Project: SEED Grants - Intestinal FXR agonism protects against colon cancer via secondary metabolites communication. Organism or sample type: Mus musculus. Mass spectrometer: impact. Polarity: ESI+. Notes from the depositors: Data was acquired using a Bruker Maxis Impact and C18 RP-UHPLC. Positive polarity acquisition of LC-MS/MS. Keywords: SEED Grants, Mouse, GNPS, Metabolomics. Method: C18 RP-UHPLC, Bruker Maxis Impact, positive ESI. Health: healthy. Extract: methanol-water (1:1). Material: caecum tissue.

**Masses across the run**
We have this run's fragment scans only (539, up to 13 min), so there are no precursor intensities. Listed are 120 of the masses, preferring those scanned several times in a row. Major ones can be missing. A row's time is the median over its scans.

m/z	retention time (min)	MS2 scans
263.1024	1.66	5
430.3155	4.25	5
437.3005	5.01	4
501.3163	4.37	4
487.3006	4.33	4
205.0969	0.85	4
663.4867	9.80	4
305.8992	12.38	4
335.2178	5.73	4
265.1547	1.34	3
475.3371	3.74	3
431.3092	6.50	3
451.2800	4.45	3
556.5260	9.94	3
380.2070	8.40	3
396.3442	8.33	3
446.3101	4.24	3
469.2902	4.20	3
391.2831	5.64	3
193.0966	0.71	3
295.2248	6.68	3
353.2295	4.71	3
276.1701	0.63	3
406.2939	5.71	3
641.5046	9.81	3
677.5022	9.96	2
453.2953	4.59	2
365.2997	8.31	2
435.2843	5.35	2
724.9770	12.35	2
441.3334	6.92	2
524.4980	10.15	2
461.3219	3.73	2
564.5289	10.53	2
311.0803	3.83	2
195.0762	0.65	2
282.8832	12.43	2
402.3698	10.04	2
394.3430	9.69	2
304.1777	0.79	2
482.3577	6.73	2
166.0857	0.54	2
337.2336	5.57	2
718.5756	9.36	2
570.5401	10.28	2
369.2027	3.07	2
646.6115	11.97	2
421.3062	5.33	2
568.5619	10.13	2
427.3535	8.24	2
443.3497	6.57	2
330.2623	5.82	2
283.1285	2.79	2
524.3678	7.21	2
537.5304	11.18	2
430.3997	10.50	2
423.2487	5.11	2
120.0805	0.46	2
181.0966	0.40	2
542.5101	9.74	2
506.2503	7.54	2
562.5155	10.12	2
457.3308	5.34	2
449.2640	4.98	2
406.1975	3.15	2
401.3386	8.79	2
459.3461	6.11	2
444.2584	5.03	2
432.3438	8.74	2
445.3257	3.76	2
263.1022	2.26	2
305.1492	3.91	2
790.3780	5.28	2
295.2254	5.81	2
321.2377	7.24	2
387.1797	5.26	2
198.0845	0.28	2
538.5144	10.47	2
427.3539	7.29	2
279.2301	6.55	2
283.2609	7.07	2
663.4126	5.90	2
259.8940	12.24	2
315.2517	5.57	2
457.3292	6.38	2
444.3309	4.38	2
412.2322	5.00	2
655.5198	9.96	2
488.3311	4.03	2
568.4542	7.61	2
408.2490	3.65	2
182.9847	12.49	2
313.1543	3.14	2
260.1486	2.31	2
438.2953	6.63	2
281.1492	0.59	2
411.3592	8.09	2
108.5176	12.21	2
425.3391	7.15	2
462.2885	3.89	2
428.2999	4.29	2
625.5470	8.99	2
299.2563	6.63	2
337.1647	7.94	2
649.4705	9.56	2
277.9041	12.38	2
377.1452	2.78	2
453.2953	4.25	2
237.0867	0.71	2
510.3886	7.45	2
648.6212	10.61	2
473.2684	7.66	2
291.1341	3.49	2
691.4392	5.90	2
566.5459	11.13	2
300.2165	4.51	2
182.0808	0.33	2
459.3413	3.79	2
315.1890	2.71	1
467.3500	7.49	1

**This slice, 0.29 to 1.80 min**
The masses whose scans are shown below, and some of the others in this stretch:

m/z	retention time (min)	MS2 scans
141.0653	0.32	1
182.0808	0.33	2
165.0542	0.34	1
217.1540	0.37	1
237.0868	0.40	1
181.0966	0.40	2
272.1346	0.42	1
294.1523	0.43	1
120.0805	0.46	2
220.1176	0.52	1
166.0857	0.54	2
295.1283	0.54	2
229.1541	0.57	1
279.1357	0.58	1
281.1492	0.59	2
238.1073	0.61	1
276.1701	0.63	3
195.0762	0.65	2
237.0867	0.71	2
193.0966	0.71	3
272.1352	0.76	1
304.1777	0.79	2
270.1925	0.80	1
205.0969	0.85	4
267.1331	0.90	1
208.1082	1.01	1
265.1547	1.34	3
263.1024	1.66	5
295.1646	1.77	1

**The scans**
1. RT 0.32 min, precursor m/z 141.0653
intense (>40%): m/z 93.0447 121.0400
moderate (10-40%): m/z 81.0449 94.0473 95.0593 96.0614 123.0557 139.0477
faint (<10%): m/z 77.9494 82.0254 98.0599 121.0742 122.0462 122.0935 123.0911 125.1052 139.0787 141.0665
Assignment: Ion C6H9N2O2+, likely [M+H]+ of C6H8N2O2; structure open. Estimated probability 0.96.
Ranked candidates for C6H8N2O2 [M+H]+:
- imidazole propionate, O=C(O)CCc1c[nH]cn1: 0.35
- 1-hydroxy-3-(1H-imidazol-4-yl)propan-2-one, O=C(CO)Cc1c[nH]cn1: 0.04
- something else: 0.61

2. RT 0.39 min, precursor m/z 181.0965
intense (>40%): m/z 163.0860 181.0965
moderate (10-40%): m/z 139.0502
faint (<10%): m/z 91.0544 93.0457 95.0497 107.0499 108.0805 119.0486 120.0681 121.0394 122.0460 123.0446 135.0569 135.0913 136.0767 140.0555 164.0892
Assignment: Composition C9H13N2O2+; not identified further. Estimated probability 1.00.

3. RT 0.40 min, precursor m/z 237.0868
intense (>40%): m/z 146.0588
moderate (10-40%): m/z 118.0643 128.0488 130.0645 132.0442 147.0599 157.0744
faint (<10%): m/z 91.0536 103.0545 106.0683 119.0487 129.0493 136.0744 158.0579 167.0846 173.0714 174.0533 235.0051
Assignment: Ion C11H13N2O4+, likely [M+H]+ of C11H12N2O4; structure open. Estimated probability 0.93.
Ranked candidates for C11H12N2O4 [M+H]+:
- 3-(3-hydroxy-2-oxo-2,3-dihydro-1H-indol-3-yl)-alanine, NC(CC1(O)C(=O)Nc2ccccc21)C(=O)O: 0.31
- O=C(O)C1CC2c3ccccc3N(O)C2(O)N1: 0.11
- 2-amino-3-(3,4-dihydroxyindol-3-yl)propanoic acid, NC(CC1(O)C=Nc2cccc(O)c21)C(=O)O: 0.04
- something else: 0.54

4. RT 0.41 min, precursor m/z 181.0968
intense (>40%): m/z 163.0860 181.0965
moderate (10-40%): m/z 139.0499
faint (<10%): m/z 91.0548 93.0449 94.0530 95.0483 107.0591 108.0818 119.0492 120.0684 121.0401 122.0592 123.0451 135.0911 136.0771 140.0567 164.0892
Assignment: Composition C9H13N2O2+; not identified further. Estimated probability 1.00.

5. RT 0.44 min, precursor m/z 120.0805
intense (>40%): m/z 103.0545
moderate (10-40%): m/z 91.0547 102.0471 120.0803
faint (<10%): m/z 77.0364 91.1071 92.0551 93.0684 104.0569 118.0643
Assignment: Composition C8H10N+; not identified further. Estimated probability 1.00.

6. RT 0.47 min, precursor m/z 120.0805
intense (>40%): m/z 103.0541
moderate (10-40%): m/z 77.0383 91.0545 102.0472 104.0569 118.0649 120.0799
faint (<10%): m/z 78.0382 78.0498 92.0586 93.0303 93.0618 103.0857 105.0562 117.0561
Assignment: Composition C8H10N+; not identified further. Estimated probability 1.00.

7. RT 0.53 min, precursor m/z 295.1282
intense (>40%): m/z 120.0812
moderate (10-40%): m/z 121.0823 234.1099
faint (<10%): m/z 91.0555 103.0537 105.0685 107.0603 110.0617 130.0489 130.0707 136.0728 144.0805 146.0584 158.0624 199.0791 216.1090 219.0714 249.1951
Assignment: Ion C14H19N2O5+, likely [M+H]+ of C14H18N2O5; structure open. Estimated probability 0.91.

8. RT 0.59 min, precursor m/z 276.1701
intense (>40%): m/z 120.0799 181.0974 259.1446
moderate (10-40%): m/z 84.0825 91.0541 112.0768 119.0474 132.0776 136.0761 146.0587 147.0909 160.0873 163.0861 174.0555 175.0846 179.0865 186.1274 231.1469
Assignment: Mass differences fit NH3 to 259.1446, CH3NO to 231.1469. Ion C15H22N3O2+, likely [M+H]+ of C15H21N3O2; structure open. This scan alone may not settle the call. Estimated probability 0.75.
Ranked candidates:
- 3-(4-aminobutyl)-6-benzylpiperazine-2,5-dione, NCCCCC1NC(=O)C(Cc2ccccc2)NC1=O as [M+H]+: 0.31
- phenylalanyllysine, NCCCCC(NC(=O)C(N)Cc1ccccc1)C(=O)O as [M+H-H2O]+: 0.04
- something else: 0.65

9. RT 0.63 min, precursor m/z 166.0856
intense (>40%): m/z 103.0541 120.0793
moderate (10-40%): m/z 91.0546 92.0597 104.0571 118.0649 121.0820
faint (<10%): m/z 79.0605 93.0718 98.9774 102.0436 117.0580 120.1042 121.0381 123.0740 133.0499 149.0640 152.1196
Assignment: Mass differences fit CH2O2 to 120.0793, C2H5NO2 to 91.0546. Likely Phenylalanine, NC(Cc1ccccc1)C(=O)O (C9H11NO2, [M+H]+). Estimated probability 0.88. Likely class: Carboxylic acids and derivatives. This scan alone may not settle the call.
Ranked candidates for C9H11NO2 [M+H]+:
- Phenylalanine, NC(Cc1ccccc1)C(=O)O: 0.88
- something else: 0.12

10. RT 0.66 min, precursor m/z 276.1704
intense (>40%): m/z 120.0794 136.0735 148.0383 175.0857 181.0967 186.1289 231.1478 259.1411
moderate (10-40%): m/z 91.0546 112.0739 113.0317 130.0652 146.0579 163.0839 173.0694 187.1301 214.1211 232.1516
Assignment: Composition C15H22N3O2+; not identified further. Estimated probability 1.00.
Ranked candidates for C15H21N3O2 [M+H]+:
- 3-(4-aminobutyl)-6-benzylpiperazine-2,5-dione, NCCCCC1NC(=O)C(Cc2ccccc2)NC1=O: 0.17
- CC(C)(N)CC1NC(=O)C(Cc2ccccc2)NC1=O (in silico): 0.03
- something else: 0.80

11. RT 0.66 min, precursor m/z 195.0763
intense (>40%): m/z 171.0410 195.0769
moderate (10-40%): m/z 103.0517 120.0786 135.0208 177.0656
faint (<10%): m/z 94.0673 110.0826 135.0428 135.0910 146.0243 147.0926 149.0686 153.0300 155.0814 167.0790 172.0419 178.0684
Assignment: Mass differences fit H2O to 177.0656, C3H6 to 153.0300. Composition C9H11N2O3+; not identified further. This scan alone may not settle the call.

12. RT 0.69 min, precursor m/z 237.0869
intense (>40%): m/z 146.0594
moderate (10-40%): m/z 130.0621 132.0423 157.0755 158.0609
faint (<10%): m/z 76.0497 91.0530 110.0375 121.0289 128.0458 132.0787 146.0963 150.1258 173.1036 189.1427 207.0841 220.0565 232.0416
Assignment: Tentative composition C11H13N2O4+. Estimated probability 0.78.
Ranked candidates for C11H12N2O4 [M+H]+:
- 3-(3-hydroxy-2-oxo-2,3-dihydro-1H-indol-3-yl)-alanine, NC(CC1(O)C(=O)Nc2ccccc21)C(=O)O: 0.05
- 1-hydroperoxy-tryptophan, NC(Cc1cn(OO)c2ccccc12)C(=O)O: 0.04
- Formylkynurenine, NC(CC(=O)c1ccccc1NC=O)C(=O)O: 0.03
- something else: 0.88

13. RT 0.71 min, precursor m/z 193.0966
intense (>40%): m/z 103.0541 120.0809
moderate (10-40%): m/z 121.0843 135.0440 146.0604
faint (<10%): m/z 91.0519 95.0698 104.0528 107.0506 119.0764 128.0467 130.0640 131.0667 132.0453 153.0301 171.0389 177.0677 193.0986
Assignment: Composition C10H13N2O2+; not identified further. Estimated probability 0.97.

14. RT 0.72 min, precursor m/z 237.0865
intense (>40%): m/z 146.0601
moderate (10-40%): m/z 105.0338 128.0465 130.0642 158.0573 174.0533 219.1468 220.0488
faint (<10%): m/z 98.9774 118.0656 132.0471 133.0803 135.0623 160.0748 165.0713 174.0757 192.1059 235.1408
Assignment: Tentative composition C11H13N2O4+. Estimated probability 0.84.

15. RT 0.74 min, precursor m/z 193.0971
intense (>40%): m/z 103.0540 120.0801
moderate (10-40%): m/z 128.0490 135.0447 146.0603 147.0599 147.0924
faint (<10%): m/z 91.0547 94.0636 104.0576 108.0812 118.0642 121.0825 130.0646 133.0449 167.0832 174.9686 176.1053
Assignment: Mass differences fit CH2O2 to 147.0924. Ion C10H13N2O2+, likely [M+H]+ of C10H12N2O2; structure open. Estimated probability 0.82.
Ranked candidates for C10H12N2O2 [M+H]+:
- 2-(aminomethylideneamino)-3-phenylpropanoic acid, NC=NC(Cc1ccccc1)C(=O)O: 0.36
- something else: 0.64

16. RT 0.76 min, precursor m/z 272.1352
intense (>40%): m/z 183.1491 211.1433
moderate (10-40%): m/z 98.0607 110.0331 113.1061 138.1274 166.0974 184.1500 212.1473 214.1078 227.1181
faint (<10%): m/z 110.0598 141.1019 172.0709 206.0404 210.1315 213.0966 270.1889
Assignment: Low-mass fragments fit 138.1274 C9H16N+, 113.1061 C6H13N2+, 110.0331 C4H4N3O+, 98.0607 C5H8NO+. Formula: undetermined. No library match.

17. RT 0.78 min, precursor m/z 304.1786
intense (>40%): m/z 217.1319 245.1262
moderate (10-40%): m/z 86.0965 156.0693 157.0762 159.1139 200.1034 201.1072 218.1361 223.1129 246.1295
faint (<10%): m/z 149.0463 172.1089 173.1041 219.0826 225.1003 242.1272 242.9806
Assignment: Tentative composition C15H22N5O2+. This scan alone may not settle the call. Estimated probability 0.69.
Ranked candidates for C15H21N5O2 [M+H]+:
- N=C(N)NCCCC1NC(=O)C(Cc2ccccc2)NC1=O: 0.47
- something else: 0.53

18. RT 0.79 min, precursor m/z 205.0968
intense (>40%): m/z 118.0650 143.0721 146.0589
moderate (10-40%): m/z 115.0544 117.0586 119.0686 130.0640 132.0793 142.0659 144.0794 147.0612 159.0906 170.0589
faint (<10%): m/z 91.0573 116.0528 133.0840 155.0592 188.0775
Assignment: Formula C11H12N2O2, ion [M+H]+. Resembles Tryptophan (NC(Cc1c[nH]c2ccccc12)C(=O)O) but not peak for peak; possibly an isomer.

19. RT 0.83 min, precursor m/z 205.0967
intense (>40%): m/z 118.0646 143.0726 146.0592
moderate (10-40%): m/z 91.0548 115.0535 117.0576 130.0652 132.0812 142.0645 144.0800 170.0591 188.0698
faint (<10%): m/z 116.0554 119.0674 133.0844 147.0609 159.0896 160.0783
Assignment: C11H12N2O2, seen as [M+H]+. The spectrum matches Tryptophan, c1ccc2c(CC(N)C(=O)O)c[nH]c2c1 (MSI level 2). No standard was run, so an isomer is possible.

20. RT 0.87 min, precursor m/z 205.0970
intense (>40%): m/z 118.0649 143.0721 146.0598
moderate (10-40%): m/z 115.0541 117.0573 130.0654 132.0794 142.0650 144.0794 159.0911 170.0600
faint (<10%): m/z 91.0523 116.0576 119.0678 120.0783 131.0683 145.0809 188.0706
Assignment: Neutral formula C11H12N2O2 ([M+H]+); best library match Tryptophan, SMILES NC(Cc1c[nH]c2ccccc12)C(=O)O.

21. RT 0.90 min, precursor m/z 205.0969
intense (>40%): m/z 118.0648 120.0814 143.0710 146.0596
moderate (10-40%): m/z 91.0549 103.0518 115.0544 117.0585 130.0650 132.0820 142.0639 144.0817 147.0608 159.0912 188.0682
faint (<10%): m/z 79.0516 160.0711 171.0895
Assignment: Formula C11H12N2O2, ion [M+H]+. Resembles Tryptophan (NC(Cc1c[nH]c2ccccc12)C(=O)O) but not peak for peak; possibly an isomer.

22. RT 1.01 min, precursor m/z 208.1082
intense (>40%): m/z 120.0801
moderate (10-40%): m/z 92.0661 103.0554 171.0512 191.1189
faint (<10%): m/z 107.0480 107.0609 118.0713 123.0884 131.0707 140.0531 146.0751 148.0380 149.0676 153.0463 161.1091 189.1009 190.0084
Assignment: Low-mass fragments fit 120.0801 C8H10N+. Possible markers: 120.0801 (phenylalanine immonium). Candidate ion formulas, none certain: C8H19NO3P+, score 0.17. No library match.

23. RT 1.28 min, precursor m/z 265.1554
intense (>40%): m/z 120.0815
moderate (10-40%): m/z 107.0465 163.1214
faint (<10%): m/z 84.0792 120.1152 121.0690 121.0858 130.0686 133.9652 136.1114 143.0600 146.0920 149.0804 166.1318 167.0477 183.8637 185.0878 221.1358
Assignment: Ion C14H21N2O3+, likely [M+H]+ of C14H20N2O3; structure open. Estimated probability 0.79.

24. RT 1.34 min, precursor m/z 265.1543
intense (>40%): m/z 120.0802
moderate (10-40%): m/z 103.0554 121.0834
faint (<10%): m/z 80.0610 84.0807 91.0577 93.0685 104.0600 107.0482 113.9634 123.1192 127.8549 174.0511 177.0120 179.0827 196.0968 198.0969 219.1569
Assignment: Ion C14H21N2O3+, likely [M+H]+ of C14H20N2O3; structure open. This scan alone may not settle the call. Estimated probability 0.91.

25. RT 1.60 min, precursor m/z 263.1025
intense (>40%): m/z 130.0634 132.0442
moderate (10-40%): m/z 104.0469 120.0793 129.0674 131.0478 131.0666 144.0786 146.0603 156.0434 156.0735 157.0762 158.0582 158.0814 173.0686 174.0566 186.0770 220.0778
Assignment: Tentative composition C13H15N2O4+. This scan alone may not settle the call. Estimated probability 0.58.
Ranked candidates for C13H14N2O4 [M+H]+:
- CC(=O)N1C(C(=O)O)CC2(O)c3ccccc3NC12: 0.18
- something else: 0.82

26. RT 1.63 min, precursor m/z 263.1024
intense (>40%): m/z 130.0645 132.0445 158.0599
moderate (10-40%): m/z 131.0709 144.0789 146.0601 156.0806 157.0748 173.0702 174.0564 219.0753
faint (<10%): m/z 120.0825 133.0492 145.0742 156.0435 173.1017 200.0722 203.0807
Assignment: Tentative composition C13H15N2O4+. This scan alone may not settle the call. Estimated probability 0.70.
Ranked candidates for C13H14N2O4 [M+H]+:
- CC(=O)N1C(C(=O)O)CC2(O)c3ccccc3NC12: 0.21
- something else: 0.79

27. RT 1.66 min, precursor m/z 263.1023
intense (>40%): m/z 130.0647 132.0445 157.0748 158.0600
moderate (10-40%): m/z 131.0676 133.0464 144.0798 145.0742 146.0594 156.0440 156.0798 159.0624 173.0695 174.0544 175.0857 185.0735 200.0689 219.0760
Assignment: Tentative composition C13H15N2O4+. This scan alone may not settle the call. Estimated probability 0.69.
Ranked candidates for C13H14N2O4 [M+H]+:
- CC(=O)N1C(C(=O)O)CC2(O)c3ccccc3NC12: 0.21
- something else: 0.79

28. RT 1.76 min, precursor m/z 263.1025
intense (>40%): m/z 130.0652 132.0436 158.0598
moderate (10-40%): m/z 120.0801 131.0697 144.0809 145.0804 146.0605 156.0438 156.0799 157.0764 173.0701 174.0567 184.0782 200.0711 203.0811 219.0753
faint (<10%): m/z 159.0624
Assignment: Mass differences fit C2H4O2 to 203.0811. Ion C13H15N2O4+, likely [M+H]+ of C13H14N2O4; structure open. This scan alone may not settle the call. Estimated probability 0.73.
Ranked candidates for C13H14N2O4 [M+H]+:
- CC(=O)N1C(C(=O)O)CC2(O)c3ccccc3NC12: 0.24
- something else: 0.76

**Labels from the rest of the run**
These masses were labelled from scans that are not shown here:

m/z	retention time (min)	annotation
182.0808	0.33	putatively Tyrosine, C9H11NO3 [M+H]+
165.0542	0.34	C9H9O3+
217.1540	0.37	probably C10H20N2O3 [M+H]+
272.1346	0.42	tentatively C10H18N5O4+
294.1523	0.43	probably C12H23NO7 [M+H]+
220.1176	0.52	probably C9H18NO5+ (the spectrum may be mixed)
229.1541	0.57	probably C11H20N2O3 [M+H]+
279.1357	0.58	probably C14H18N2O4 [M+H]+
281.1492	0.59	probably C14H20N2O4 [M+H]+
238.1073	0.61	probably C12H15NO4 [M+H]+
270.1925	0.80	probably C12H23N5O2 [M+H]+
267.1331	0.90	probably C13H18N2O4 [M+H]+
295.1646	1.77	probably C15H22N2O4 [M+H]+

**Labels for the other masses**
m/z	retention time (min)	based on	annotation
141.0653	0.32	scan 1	probably C6H8N2O2 [M+H]+
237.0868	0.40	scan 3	probably C11H12N2O4 [M+H]+
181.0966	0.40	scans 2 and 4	C9H13N2O2+
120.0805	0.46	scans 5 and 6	C8H10N+
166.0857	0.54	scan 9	likely Phenylalanine, C9H11NO2 [M+H]+
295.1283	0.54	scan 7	probably C14H18N2O5 [M+H]+
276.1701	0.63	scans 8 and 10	probably C15H21N3O2 [M+H]+
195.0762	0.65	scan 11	probably C9H11N2O3+
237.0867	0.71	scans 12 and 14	tentatively C11H13N2O4+
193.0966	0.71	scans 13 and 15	probably C10H12N2O2 [M+H]+
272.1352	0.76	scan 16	unlabelled
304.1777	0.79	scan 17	tentatively C15H22N5O2+
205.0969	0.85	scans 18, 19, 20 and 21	putatively Tryptophan, C11H12N2O2 [M+H]+
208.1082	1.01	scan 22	unlabelled
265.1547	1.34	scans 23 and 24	probably C14H20N2O3 [M+H]+
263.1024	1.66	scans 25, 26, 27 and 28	probably C13H14N2O4 [M+H]+